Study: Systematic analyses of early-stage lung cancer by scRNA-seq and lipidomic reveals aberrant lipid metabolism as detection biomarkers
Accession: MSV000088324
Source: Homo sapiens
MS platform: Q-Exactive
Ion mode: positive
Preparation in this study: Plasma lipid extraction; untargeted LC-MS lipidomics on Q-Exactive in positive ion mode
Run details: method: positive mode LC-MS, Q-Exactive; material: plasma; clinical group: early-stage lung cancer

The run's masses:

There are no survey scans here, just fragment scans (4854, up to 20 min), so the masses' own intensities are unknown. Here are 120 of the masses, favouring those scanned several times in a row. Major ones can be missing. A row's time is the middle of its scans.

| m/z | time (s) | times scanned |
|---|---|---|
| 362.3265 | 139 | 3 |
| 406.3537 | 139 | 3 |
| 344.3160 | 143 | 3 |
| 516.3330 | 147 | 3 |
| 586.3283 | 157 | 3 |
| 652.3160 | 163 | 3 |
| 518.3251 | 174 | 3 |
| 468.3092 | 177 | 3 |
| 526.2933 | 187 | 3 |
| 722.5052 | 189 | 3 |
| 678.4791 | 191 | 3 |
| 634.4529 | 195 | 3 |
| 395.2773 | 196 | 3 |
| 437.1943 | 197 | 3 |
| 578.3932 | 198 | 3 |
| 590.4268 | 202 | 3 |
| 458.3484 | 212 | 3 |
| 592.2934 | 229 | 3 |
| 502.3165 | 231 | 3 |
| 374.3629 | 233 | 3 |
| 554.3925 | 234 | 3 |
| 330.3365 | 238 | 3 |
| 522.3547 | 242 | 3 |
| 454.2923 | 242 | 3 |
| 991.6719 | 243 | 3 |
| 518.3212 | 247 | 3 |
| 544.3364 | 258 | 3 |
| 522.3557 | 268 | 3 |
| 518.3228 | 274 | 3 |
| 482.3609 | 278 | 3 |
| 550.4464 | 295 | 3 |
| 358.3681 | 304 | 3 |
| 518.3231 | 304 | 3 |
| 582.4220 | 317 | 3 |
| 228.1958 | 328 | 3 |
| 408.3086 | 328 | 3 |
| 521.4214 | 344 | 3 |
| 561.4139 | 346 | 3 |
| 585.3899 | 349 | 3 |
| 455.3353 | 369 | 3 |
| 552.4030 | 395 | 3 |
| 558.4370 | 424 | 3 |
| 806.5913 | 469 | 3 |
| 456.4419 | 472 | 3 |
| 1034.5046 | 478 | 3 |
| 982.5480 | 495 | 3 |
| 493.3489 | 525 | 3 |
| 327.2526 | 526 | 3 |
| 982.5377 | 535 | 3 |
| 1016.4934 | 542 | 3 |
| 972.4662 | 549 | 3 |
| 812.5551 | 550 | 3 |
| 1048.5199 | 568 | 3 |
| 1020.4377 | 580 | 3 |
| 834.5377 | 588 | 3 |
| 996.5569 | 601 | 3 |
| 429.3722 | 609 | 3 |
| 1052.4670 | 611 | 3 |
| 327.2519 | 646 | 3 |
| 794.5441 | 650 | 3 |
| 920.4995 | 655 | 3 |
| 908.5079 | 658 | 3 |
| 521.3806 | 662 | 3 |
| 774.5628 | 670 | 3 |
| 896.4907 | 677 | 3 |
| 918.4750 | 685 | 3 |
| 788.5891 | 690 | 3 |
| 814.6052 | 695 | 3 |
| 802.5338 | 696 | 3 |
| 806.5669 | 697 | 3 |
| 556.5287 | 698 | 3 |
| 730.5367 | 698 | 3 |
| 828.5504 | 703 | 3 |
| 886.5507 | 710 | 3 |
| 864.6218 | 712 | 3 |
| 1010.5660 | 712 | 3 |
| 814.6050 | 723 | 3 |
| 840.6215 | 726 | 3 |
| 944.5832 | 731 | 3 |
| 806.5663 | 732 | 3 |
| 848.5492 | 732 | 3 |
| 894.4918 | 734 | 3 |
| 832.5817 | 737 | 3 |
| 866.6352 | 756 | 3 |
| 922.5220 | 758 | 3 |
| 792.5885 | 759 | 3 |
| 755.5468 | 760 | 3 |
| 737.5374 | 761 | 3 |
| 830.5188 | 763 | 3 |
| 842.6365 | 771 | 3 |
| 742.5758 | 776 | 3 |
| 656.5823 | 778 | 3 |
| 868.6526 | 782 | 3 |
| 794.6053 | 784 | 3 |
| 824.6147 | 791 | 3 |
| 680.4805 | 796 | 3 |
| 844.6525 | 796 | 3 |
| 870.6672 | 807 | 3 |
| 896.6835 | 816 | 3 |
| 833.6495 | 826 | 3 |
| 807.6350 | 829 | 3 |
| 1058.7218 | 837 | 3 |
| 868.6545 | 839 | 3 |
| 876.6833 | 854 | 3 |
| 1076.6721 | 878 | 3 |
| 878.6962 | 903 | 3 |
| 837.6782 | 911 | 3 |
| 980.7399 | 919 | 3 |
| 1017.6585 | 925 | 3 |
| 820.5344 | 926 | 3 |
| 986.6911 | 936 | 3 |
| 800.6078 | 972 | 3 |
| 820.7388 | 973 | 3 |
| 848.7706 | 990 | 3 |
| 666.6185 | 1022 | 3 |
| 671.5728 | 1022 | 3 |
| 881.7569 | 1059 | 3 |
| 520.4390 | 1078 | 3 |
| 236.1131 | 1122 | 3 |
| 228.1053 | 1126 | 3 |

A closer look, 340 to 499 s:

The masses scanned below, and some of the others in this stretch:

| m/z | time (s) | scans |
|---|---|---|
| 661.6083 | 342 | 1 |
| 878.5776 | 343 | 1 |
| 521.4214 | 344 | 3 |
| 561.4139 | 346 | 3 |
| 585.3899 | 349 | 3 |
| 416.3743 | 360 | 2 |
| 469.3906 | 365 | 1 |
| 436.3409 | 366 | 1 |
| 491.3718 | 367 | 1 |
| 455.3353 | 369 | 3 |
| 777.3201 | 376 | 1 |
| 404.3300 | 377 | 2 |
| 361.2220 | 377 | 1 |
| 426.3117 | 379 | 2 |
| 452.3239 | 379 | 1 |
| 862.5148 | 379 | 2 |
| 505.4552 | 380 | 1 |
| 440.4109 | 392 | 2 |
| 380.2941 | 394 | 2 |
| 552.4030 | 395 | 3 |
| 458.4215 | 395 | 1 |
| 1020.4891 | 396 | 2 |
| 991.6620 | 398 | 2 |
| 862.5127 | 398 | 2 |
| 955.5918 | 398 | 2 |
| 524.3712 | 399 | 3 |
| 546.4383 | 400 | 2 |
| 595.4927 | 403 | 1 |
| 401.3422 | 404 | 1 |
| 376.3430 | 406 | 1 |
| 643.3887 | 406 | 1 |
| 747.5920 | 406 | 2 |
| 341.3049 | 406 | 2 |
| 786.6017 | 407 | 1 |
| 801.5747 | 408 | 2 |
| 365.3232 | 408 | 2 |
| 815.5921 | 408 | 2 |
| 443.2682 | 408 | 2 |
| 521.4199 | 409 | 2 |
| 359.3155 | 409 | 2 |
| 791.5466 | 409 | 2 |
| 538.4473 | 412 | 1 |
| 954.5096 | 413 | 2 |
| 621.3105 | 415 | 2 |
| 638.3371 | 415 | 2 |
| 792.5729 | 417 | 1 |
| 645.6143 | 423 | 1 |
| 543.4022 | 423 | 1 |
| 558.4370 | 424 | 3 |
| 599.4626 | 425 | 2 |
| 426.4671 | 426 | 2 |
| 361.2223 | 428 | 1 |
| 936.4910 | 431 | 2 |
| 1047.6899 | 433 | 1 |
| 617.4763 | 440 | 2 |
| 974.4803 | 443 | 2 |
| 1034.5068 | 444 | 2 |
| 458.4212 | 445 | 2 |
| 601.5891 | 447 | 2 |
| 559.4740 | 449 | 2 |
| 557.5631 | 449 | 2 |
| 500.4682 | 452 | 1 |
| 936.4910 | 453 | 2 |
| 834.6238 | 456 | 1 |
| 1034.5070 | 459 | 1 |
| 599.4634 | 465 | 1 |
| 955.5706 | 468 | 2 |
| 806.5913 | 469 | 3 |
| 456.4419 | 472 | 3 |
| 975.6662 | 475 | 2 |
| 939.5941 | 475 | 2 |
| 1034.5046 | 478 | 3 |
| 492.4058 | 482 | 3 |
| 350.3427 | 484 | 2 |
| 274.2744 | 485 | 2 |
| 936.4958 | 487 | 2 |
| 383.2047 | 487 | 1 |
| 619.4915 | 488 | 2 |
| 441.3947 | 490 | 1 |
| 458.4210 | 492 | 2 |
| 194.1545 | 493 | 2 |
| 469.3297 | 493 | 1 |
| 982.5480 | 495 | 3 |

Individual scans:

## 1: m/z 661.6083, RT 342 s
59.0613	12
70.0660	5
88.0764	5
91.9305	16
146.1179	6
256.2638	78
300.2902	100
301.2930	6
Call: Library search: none. Formula candidates: C38H81N2O6+, score 0.19. Small ions: 88.0764 C4H10NO+, 70.0660 C4H8N+, 59.0613 C2H7N2+.

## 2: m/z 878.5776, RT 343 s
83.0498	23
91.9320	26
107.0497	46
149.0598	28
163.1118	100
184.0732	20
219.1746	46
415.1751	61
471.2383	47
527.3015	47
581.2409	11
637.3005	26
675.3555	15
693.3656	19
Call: C52H80NO10+; most likely C52H76O10 as [M+NH4]+. No structure assigned.
Assigned peaks:
  693.3656 = C40H53O10+
  637.3005 = C36H45O10+
  581.2409 = C32H37O10+
  527.3015 = C31H43O7+
  471.2383 = C27H35O7+
  415.1751 = C23H27O7+
  219.1746 = C15H23O+
  163.1118 = C11H15O+
  149.0598 = C9H9O2+
  107.0497 = C7H7O+
  83.0498 = C5H7O+

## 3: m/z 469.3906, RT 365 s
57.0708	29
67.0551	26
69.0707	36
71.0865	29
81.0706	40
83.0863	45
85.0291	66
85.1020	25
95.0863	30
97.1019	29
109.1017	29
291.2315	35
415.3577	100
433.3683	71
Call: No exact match. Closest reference: MG 24:1 ([M+H]+ 441.3938), shifted by +27.9949 (+CO). Likely C28H52O5, observed as [M+H]+. The formula is firmer than the structure.
Assigned peaks:
  109.1017 = C8H13+
  97.1019 = C7H13+
  95.0863 = C7H11+
  85.1020 = C6H13+
  85.0291 = C4H5O2+
  83.0863 = C6H11+
  81.0706 = C6H9+
  71.0865 = C5H11+
  69.0707 = C5H9+
  67.0551 = C5H7+
  57.0708 = C4H9+

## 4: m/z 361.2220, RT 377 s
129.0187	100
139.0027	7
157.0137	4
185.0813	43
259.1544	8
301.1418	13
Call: Level 2: Tributyl citrate | C18H32O7 | [M+H]+ | CCCCOC(=O)CC(O)(CC(=O)OCCCC)C(=O)OCCCC.
Assigned peaks:
  185.0813 = C9H13O4+
  157.0137 = C6H5O5+
  129.0187 = C5H5O4+

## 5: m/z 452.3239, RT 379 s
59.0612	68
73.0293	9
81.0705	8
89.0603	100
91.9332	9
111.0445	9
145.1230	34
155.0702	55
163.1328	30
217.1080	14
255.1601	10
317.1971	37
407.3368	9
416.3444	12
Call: Bis[2-(2-butoxyethoxy)ethyl] hexandioate, CCCCOCCOCCOC(=O)CCCCC(=O)OCCOCCOCCCC or a close isomer (C22H42O8, [M+NH4]+).
Possible structures for C22H42O8 [M+NH4]+ (probability):
  Bis[2-(2-butoxyethoxy)ethyl] hexandioate, CCCCOCCOCCOC(=O)CCCCC(=O)OCCOCCOCCCC, p=35%
  bis[2-[2-(2-methylpropoxy)ethoxy]ethyl] hexanedioate, CC(C)COCCOCCOC(=O)CCCCC(=O)OCCOCCOCC(C)C, p=4%
  bis[2-(2-butoxyethoxy)ethyl] 2-propylpropanedioate, CCCCOCCOCCOC(=O)C(CCC)C(=O)OCCOCCOCCCC, p=4%
  not listed, p=57%
Assigned peaks:
  217.1080 = C10H17O5+
  163.1328 = C8H19O3+
  155.0702 = C8H11O3+
  145.1230 = C8H17O2+
  111.0445 = C6H7O2+
  89.0603 = C4H9O2+
  81.0705 = C6H9+
  73.0293 = C3H5O2+

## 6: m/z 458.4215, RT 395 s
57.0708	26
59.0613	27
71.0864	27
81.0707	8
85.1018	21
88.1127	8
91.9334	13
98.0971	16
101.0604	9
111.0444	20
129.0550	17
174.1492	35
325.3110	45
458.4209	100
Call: Ion formula C27H56NO4+; adduct and structure open.
Possible structures for C27H55NO4 [M+H]+ (probability):
  CCCCCCCCCCCCCCCCCC(=O)OC(C)CN(CC(C)O)CC(C)O (in silico), p=12%
  not listed, p=88%
Assigned peaks:
  458.4209 = precursor
  325.3110 = C21H41O2+
  174.1492 = C9H20NO2+
  129.0550 = C6H9O3+
  111.0444 = C6H7O2+
  101.0604 = C5H9O2+
  98.0971 = C6H12N+
  88.1127 = C5H14N+
  85.1018 = C6H13+
  81.0707 = C6H9+
  71.0864 = C5H11+
  57.0708 = C4H9+

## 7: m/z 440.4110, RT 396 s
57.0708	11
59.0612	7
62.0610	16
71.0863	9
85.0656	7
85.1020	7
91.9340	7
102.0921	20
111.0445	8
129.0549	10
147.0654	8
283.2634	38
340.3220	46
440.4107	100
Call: C27H54NO3+; most likely C27H53NO3 as [M+H]+. No structure assigned.
Possible structures for C27H53NO3 [M+H]+ (probability):
  CCCCCCCCCCCCCCCC(=O)OCCN1C(C)(C)CC(O)CC1(C)C (in silico), p=20%
  not listed, p=80%
Assigned peaks:
  440.4107 = precursor
  340.3220 = C21H42NO2+
  283.2634 = C18H35O2+
  129.0549 = C6H9O3+
  111.0445 = C6H7O2+
  102.0921 = C5H12NO+
  85.1020 = C6H13+
  85.0656 = C5H9O+
  71.0863 = C5H11+
  62.0610 = C2H8NO+
  57.0708 = C4H9+

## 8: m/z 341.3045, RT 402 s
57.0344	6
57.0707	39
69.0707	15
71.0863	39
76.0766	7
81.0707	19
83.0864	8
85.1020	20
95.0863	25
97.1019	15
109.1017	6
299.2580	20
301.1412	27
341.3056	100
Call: Ion formula C21H41O3+; adduct and structure open. May be an in-source fragment.
Assigned peaks:
  341.3056 = precursor
  299.2580 = C18H35O3+ (C3H6 lost)
  109.1017 = C8H13+
  97.1019 = C7H13+
  95.0863 = C7H11+
  85.1020 = C6H13+
  83.0864 = C6H11+
  81.0707 = C6H9+
  71.0863 = C5H11+
  69.0707 = C5H9+
  57.0707 = C4H9+
  57.0344 = C3H5O+

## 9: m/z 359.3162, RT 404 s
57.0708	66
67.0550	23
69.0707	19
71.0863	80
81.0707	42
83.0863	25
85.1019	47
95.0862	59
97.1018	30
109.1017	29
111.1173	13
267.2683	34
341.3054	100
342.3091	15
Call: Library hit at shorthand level: MG 18:0 | C21H42O4 | [M+H]+.
Assigned peaks:
  341.3054 = C21H41O3+ (H2O lost)
  267.2683 = C18H35O+ (C3H8O3 lost)
  111.1173 = C8H15+
  109.1017 = C8H13+
  97.1018 = C7H13+
  95.0862 = C7H11+
  85.1019 = C6H13+
  83.0863 = C6H11+
  81.0707 = C6H9+
  71.0863 = C5H11+
  69.0707 = C5H9+
  67.0550 = C5H7+
  57.0708 = C4H9+

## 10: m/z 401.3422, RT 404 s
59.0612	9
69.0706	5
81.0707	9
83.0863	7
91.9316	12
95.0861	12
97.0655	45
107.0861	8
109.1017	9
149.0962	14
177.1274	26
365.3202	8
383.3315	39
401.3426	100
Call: Ion formula C27H45O2+; adduct and structure open.
Assigned peaks:
  401.3426 = precursor
  383.3315 = C27H43O+ (H2O lost)
  365.3202 = C27H41+ (2 H2O lost)
  177.1274 = C12H17O+
  149.0962 = C10H13O+
  109.1017 = C8H13+
  107.0861 = C8H11+
  97.0655 = C6H9O+
  95.0861 = C7H11+
  83.0863 = C6H11+
  81.0707 = C6H9+
  69.0706 = C5H9+

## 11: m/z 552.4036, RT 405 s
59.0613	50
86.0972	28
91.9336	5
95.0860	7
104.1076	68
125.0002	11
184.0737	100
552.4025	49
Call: [M+H]+ of LPC 20:0, C28H58NO7P (rule-based lipid annotation). The spectrum gives chain length, not branching or attachment site.
Assigned peaks:
  552.4025 = precursor
  184.0737 = C5H15NO4P+
  125.0002 = C2H6O4P+
  104.1076 = C5H14NO+
  95.0860 = C7H11+
  86.0972 = C5H12N+

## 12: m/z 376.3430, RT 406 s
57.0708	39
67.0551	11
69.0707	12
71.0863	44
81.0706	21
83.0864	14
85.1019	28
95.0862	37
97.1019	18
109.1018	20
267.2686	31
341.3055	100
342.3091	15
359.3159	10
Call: Comes out with scan 9, and together they fit one molecule, C21H42O4, as [M+H]+ there and [M+NH4]+ here. Level 3: C21H42O4 | [M+NH4]+ | MG 18:0 or isomer. The spectrum gives chain length, not branching or attachment site.
Assigned peaks:
  341.3055 = C21H41O3+ (H2O + NH3 lost)
  267.2686 = C18H35O+
  109.1018 = C8H13+
  97.1019 = C7H13+
  95.0862 = C7H11+
  85.1019 = C6H13+
  83.0864 = C6H11+
  81.0706 = C6H9+
  71.0863 = C5H11+

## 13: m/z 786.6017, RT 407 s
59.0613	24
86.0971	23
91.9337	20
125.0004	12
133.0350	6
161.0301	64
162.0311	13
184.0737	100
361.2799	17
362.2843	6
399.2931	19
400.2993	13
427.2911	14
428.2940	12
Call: Lipid: PC 36:2 (C44H84NO8P, [M+H]+). Only the total of carbons and double bonds is known.
Assigned peaks:
  399.2931 = C26H39O3+
  184.0737 = C5H15NO4P+
  125.0004 = C2H6O4P+
  86.0971 = C5H12N+

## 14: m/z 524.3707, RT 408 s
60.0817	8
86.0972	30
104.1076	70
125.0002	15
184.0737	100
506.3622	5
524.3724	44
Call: Fragments are those of a lysophosphatidylcholine. Mass fits LPC 18:0, C26H54NO7P, as [M+H]+. Branching and the place of the chain on the backbone are not determined.
Assigned peaks:
  524.3724 = precursor
  506.3622 = C26H53NO6P+ (H2O lost)
  184.0737 = C5H15NO4P+
  125.0002 = C2H6O4P+
  104.1076 = C5H14NO+
  86.0972 = C5H12N+
  60.0817 = C3H10N+

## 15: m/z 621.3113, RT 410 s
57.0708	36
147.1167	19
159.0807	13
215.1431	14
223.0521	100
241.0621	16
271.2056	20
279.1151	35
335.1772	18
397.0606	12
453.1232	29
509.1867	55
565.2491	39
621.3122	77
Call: Ion formula C33H51O7P2+; adduct and structure open.
Assigned peaks:
  621.3122 = precursor
  565.2491 = C29H43O7P2+ (C4H8 lost)
  509.1867 = C25H35O7P2+
  453.1232 = C21H27O7P2+
  397.0606 = C17H19O7P2+
  271.2056 = C19H27O+
  241.0621 = C11H14O4P+
  215.1431 = C15H19O+
  159.0807 = C11H11O+
  147.1167 = C11H15+
  57.0708 = C4H9+

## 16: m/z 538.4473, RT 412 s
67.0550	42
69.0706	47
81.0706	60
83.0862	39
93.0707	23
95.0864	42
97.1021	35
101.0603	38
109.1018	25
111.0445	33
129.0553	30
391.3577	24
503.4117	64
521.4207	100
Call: Ion formula probably C32H60NO5+.
Assigned peaks:
  521.4207 = C32H57O5+ (NH3 lost)
  503.4117 = C32H55O4+ (H2O + NH3 lost)
  391.3577 = C26H47O2+
  129.0553 = C6H9O3+
  111.0445 = C6H7O2+
  109.1018 = C8H13+
  101.0603 = C5H9O2+
  97.1021 = C7H13+
  95.0864 = C7H11+
  93.0707 = C7H9+
  83.0862 = C6H11+
  81.0706 = C6H9+
  69.0706 = C5H9+
  67.0550 = C5H7+

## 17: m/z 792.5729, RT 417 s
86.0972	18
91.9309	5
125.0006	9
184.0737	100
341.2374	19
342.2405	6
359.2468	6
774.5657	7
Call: [M+H]+ of PC 34:1;O2, C42H82NO10P.
Assigned peaks:
  774.5657 = C42H81NO9P+ (H2O lost)
  184.0737 = C5H15NO4P+
  125.0006 = C2H6O4P+
  86.0972 = C5H12N+

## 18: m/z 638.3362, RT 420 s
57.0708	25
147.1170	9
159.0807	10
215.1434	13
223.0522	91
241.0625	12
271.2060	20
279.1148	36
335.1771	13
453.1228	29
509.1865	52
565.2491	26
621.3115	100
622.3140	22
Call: [M+NH4]+ of C33H50O7P2; best candidate, uncertain: CC(C)(C)c1ccc(OP2OCC3(CO2)COP(=O)(Oc2ccc(C(C)(C)C)cc2C(C)(C)C)OC3)c(C(C)(C)C)c1.
Possible structures for C33H50O7P2 [M+NH4]+ (probability):
  CC(C)(C)c1ccc(OP2OCC3(CO2)COP(=O)(Oc2ccc(C(C)(C)C)cc2C(C)(C)C)OC3)c(C(C)(C)C)c1, p=55%
  not listed, p=45%
Assigned peaks:
  621.3115 = C33H51O7P2+ (NH3 lost)
  565.2491 = C29H43O7P2+ (C4H11N lost)
  509.1865 = C25H35O7P2+
  453.1228 = C21H27O7P2+
  271.2060 = C19H27O+
  241.0625 = C11H14O4P+
  215.1434 = C15H19O+
  159.0807 = C11H11O+
  147.1170 = C11H15+
  57.0708 = C4H9+

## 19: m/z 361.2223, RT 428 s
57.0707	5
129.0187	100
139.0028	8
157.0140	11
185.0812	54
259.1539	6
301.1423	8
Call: Level 2: Tributyl citrate | C18H32O7 | [M+H]+ | CCCCOC(=O)CC(O)(CC(=O)OCCCC)C(=O)OCCCC Isomers are not excluded.
Assigned peaks:
  185.0812 = C9H13O4+
  157.0140 = C6H5O5+
  129.0187 = C5H5O4+
  57.0707 = C4H9+ (piece *CCCC)

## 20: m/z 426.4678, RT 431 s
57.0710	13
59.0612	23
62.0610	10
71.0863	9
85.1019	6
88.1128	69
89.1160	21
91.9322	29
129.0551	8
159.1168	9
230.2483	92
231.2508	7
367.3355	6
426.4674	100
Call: Ion formula C28H60NO+; adduct and structure open.
Assigned peaks:
  426.4674 = precursor
  230.2483 = C14H32NO+
  88.1128 = C5H14N+
  85.1019 = C6H13+
  71.0863 = C5H11+
  62.0610 = C2H8NO+
  57.0710 = C4H9+

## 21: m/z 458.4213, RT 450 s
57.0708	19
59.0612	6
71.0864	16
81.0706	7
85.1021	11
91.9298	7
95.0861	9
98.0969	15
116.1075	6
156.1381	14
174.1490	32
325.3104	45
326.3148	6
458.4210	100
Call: Ion formula C27H56NO4+; adduct and structure open.
Assigned peaks:
  458.4210 = precursor
  325.3104 = C21H41O2+
  174.1490 = C9H20NO2+
  156.1381 = C9H18NO+
  116.1075 = C6H14NO+
  98.0969 = C6H12N+
  95.0861 = C7H11+
  85.1021 = C6H13+
  81.0706 = C6H9+
  71.0864 = C5H11+
  57.0708 = C4H9+

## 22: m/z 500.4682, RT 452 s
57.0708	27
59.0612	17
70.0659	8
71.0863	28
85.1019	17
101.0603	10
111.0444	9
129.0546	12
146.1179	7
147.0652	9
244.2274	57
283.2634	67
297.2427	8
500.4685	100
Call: Ion formula probably C30H62NO4+.
Assigned peaks:
  500.4685 = precursor
  283.2634 = C18H35O2+
  244.2274 = C14H30NO2+
  147.0652 = C6H11O4+
  129.0546 = C6H9O3+
  111.0444 = C6H7O2+
  101.0603 = C5H9O2+
  85.1019 = C6H13+
  71.0863 = C5H11+
  57.0708 = C4H9+

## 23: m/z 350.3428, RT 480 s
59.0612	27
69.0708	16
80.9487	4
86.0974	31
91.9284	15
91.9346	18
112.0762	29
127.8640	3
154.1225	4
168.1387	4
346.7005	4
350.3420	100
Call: C23H44NO+; most likely C23H43NO as [M+H]+. No structure assigned. Likely class: Piperidines.
Assigned peaks:
  350.3420 = precursor
  168.1387 = C10H18NO+
  154.1225 = C9H16NO+
  112.0762 = C6H10NO+
  86.0974 = C5H12N+
  69.0708 = C5H9+

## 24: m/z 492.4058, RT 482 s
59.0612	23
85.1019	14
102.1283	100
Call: Ion formula probably C30H54NO4+.
Assigned peaks:
  85.1019 = C6H13+

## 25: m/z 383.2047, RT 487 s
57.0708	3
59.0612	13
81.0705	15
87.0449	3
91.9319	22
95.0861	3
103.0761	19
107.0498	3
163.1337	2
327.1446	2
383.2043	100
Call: Ion formula probably C18H32NaO7+. Another ion of the same compound would help confirm this.
Assigned peaks:
  383.2043 = precursor
  327.1446 = C14H24NaO7+ (C4H8 lost)
  163.1337 = C8H19O3+
  107.0498 = C7H7O+
  103.0761 = C5H11O2+
  95.0861 = C7H11+
  87.0449 = C4H7O2+
  81.0705 = C6H9+
  57.0708 = C4H9+

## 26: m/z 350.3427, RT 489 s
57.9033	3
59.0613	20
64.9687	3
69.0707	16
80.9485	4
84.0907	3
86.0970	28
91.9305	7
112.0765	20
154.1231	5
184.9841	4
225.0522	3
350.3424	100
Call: C23H44NO+; most likely C23H43NO as [M+H]+. No structure assigned. Likely class: Piperidines.
Assigned peaks:
  350.3424 = precursor
  154.1231 = C9H16NO+
  112.0765 = C6H10NO+
  86.0970 = C5H12N+
  69.0707 = C5H9+

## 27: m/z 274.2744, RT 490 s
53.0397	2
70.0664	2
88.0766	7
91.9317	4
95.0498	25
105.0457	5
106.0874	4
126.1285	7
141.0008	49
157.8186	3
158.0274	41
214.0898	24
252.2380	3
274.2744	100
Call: Ion formula C16H36NO2+; adduct and structure open.

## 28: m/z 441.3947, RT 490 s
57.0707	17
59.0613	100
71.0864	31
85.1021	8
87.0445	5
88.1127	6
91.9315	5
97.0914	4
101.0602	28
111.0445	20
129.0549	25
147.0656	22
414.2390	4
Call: C27H53O4+; most likely C27H52O4 as [M+H]+. No structure assigned.
Possible structures for C27H52O4 [M+H]+ (probability):
  CCCCCCCCCCCCCOC(=O)CCCCC(=O)OCCCCCCCC (in silico), p=14%
  not listed, p=86%
Assigned peaks:
  147.0656 = C6H11O4+
  129.0549 = C6H9O3+
  111.0445 = C6H7O2+
  101.0602 = C5H9O2+
  87.0445 = C4H7O2+
  85.1021 = C6H13+
  71.0864 = C5H11+
  57.0707 = C4H9+

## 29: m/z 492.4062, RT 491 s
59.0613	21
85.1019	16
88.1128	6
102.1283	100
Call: Ion formula probably C30H54NO4+.
Assigned peaks:
  102.1283 = C6H16N+
  88.1128 = C5H14N+
  85.1019 = C6H13+

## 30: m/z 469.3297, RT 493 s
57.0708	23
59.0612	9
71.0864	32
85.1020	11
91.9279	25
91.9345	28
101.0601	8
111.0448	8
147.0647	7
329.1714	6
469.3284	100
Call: Ion formula probably C28H46NaO4+. Another ion of the same compound would help confirm this.
Assigned peaks:
  469.3284 = precursor
  329.1714 = C18H26NaO4+
  147.0647 = C6H11O4+
  111.0448 = C6H7O2+
  101.0601 = C5H9O2+
  85.1020 = C6H13+
  71.0864 = C5H11+
  57.0708 = C4H9+

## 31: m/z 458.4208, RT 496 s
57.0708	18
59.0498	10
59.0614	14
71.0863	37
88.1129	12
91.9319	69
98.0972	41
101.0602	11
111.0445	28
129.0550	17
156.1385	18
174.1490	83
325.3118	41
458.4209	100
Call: Ion formula probably C27H56NO4+. This scan alone may not settle the call.
Assigned peaks:
  458.4209 = precursor
  325.3118 = C21H41O2+
  174.1490 = C9H20NO2+
  156.1385 = C9H18NO+
  129.0550 = C6H9O3+
  111.0445 = C6H7O2+
  101.0602 = C5H9O2+
  98.0972 = C6H12N+
  88.1129 = C5H14N+
  71.0863 = C5H11+
  59.0498 = C3H7O+
  57.0708 = C4H9+

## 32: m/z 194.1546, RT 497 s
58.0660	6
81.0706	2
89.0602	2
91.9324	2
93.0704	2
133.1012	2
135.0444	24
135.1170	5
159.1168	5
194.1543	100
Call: C12H20NO+; most likely C12H19NO as [M+H]+. No structure assigned.

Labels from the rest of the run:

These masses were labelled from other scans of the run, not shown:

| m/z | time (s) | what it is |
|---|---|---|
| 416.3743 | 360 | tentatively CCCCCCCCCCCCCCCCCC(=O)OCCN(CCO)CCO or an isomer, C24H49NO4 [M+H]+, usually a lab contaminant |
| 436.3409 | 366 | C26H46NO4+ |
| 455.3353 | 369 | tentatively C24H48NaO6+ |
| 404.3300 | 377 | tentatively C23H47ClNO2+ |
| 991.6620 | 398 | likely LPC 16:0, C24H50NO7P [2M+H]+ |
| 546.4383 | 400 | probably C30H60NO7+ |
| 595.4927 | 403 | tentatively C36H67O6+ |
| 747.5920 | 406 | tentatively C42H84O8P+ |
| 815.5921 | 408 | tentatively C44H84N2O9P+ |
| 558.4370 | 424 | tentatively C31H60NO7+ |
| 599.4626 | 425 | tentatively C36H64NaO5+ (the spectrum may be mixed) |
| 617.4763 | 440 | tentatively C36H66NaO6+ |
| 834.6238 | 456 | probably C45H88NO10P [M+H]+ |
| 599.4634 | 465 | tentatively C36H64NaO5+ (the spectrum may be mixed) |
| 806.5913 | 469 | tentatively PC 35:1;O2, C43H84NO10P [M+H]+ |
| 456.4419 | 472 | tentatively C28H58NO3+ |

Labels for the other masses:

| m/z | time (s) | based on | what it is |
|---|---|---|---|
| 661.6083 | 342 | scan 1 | unknown |
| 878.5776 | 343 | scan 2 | probably C52H76O10 [M+NH4]+ |
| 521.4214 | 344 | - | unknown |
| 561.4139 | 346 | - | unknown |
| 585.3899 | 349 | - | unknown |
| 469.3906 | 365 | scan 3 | probably C28H52O5 [M+H]+ |
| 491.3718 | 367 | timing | probably [M+Na]+ of the molecule that gives 469.3906 (C28H52O5) |
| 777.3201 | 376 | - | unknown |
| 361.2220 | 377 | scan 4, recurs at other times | putatively Tributyl citrate, C18H32O7 [M+H]+, usually a lab contaminant (perhaps background, or a peak's tail) |
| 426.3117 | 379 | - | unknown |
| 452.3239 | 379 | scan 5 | Bis[2-(2-butoxyethoxy)ethyl] hexandioate or an isomer, C22H42O8 [M+NH4]+, usually a lab contaminant |
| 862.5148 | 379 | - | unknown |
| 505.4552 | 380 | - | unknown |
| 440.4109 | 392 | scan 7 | probably C27H53NO3 [M+H]+ |
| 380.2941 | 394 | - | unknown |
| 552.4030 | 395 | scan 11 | LPC 20:0, C28H58NO7P [M+H]+ |
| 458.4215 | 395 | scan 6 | C27H56NO4+ |
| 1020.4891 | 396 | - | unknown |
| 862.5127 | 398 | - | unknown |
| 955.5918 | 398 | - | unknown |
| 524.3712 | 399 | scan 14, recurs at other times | LPC 18:0, C26H54NO7P [M+H]+ (perhaps background, or a peak's tail) |
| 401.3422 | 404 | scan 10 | C27H45O2+ |
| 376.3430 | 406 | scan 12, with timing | probably [M+NH4]+ of the molecule that gives 359.3155 (putatively MG 18:0) |
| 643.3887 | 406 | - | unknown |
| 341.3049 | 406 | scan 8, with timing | probably [M+H-H2O]+ of the molecule that gives 359.3155 (putatively MG 18:0) |
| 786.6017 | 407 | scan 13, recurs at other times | PC 36:2, C44H84NO8P [M+H]+ (perhaps background, or a peak's tail) |
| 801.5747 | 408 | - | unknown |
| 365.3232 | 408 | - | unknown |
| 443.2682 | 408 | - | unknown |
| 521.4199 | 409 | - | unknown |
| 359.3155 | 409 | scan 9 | putatively MG 18:0, C21H42O4 [M+H]+ |
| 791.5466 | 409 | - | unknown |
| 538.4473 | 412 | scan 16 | tentatively C32H60NO5+ |
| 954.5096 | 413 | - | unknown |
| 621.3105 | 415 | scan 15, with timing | probably [M+H]+ of the molecule that gives 638.3371 (C33H50O7P2), usually a lab contaminant |
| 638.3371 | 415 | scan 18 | tentatively CC(C)(C)c1ccc(OP2OCC3(CO2)COP(=O)(Oc2ccc(C(C)(C)C)cc2C(C)(C)C)OC3)c(C(C)(C)C)c1, C33H50O7P2 [M+NH4]+, usually a lab contaminant |
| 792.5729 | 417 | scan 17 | PC 34:1;O2, C42H82NO10P [M+H]+ |
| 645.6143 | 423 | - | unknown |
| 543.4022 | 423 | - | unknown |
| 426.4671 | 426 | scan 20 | C28H60NO+ |
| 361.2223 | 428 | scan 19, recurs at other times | putatively Tributyl citrate, C18H32O7 [M+H]+, usually a lab contaminant (perhaps background, or a peak's tail) |
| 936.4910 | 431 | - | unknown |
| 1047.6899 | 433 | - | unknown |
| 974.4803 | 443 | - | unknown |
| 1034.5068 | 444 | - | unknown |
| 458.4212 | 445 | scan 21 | C27H56NO4+ |
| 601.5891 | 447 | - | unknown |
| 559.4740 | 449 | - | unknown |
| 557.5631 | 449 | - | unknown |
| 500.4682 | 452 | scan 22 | tentatively C30H62NO4+ |
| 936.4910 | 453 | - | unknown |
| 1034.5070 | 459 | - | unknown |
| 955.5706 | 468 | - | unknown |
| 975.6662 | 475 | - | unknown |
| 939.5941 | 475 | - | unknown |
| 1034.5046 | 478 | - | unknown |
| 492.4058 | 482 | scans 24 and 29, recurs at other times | tentatively C30H54NO4+ (perhaps background, or a peak's tail) |
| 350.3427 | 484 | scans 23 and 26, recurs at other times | probably C23H43NO [M+H]+ (perhaps background, or a peak's tail) |
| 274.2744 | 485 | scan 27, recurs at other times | probably C16H36NO2+ (perhaps background, or a peak's tail) |
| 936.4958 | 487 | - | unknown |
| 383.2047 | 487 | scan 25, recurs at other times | tentatively C18H32NaO7+ (perhaps background, or a peak's tail) |
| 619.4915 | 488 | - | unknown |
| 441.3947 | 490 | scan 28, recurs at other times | probably C27H52O4 [M+H]+ (perhaps background, or a peak's tail) |
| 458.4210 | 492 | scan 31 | tentatively C27H56NO4+ |
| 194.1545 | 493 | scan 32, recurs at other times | probably C12H19NO [M+H]+ (perhaps background, or a peak's tail) |
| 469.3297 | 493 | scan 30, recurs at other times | tentatively C28H46NaO4+ (perhaps background, or a peak's tail) |
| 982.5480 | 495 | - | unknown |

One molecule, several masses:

- At 365 s, 2 masses probably come from one molecule, C28H52O5: 469.3906 [M+H]+ and 491.3718 [M+Na]+.
- At 409 s, 3 masses probably come from one molecule, putatively MG 18:0 (C21H42O4): 359.3155 [M+H]+, 376.3430 [M+NH4]+ and 341.3049 [M+H-H2O]+.
- At 415 s, 2 masses probably come from one molecule, tentatively CC(C)(C)c1ccc(OP2OCC3(CO2)COP(=O)(Oc2ccc(C(C)(C)C)cc2C(C)(C)C)OC3)c(C(C)(C)C)c1 (C33H50O7P2), usually a lab contaminant: 638.3371 [M+NH4]+ and 621.3105 [M+H]+.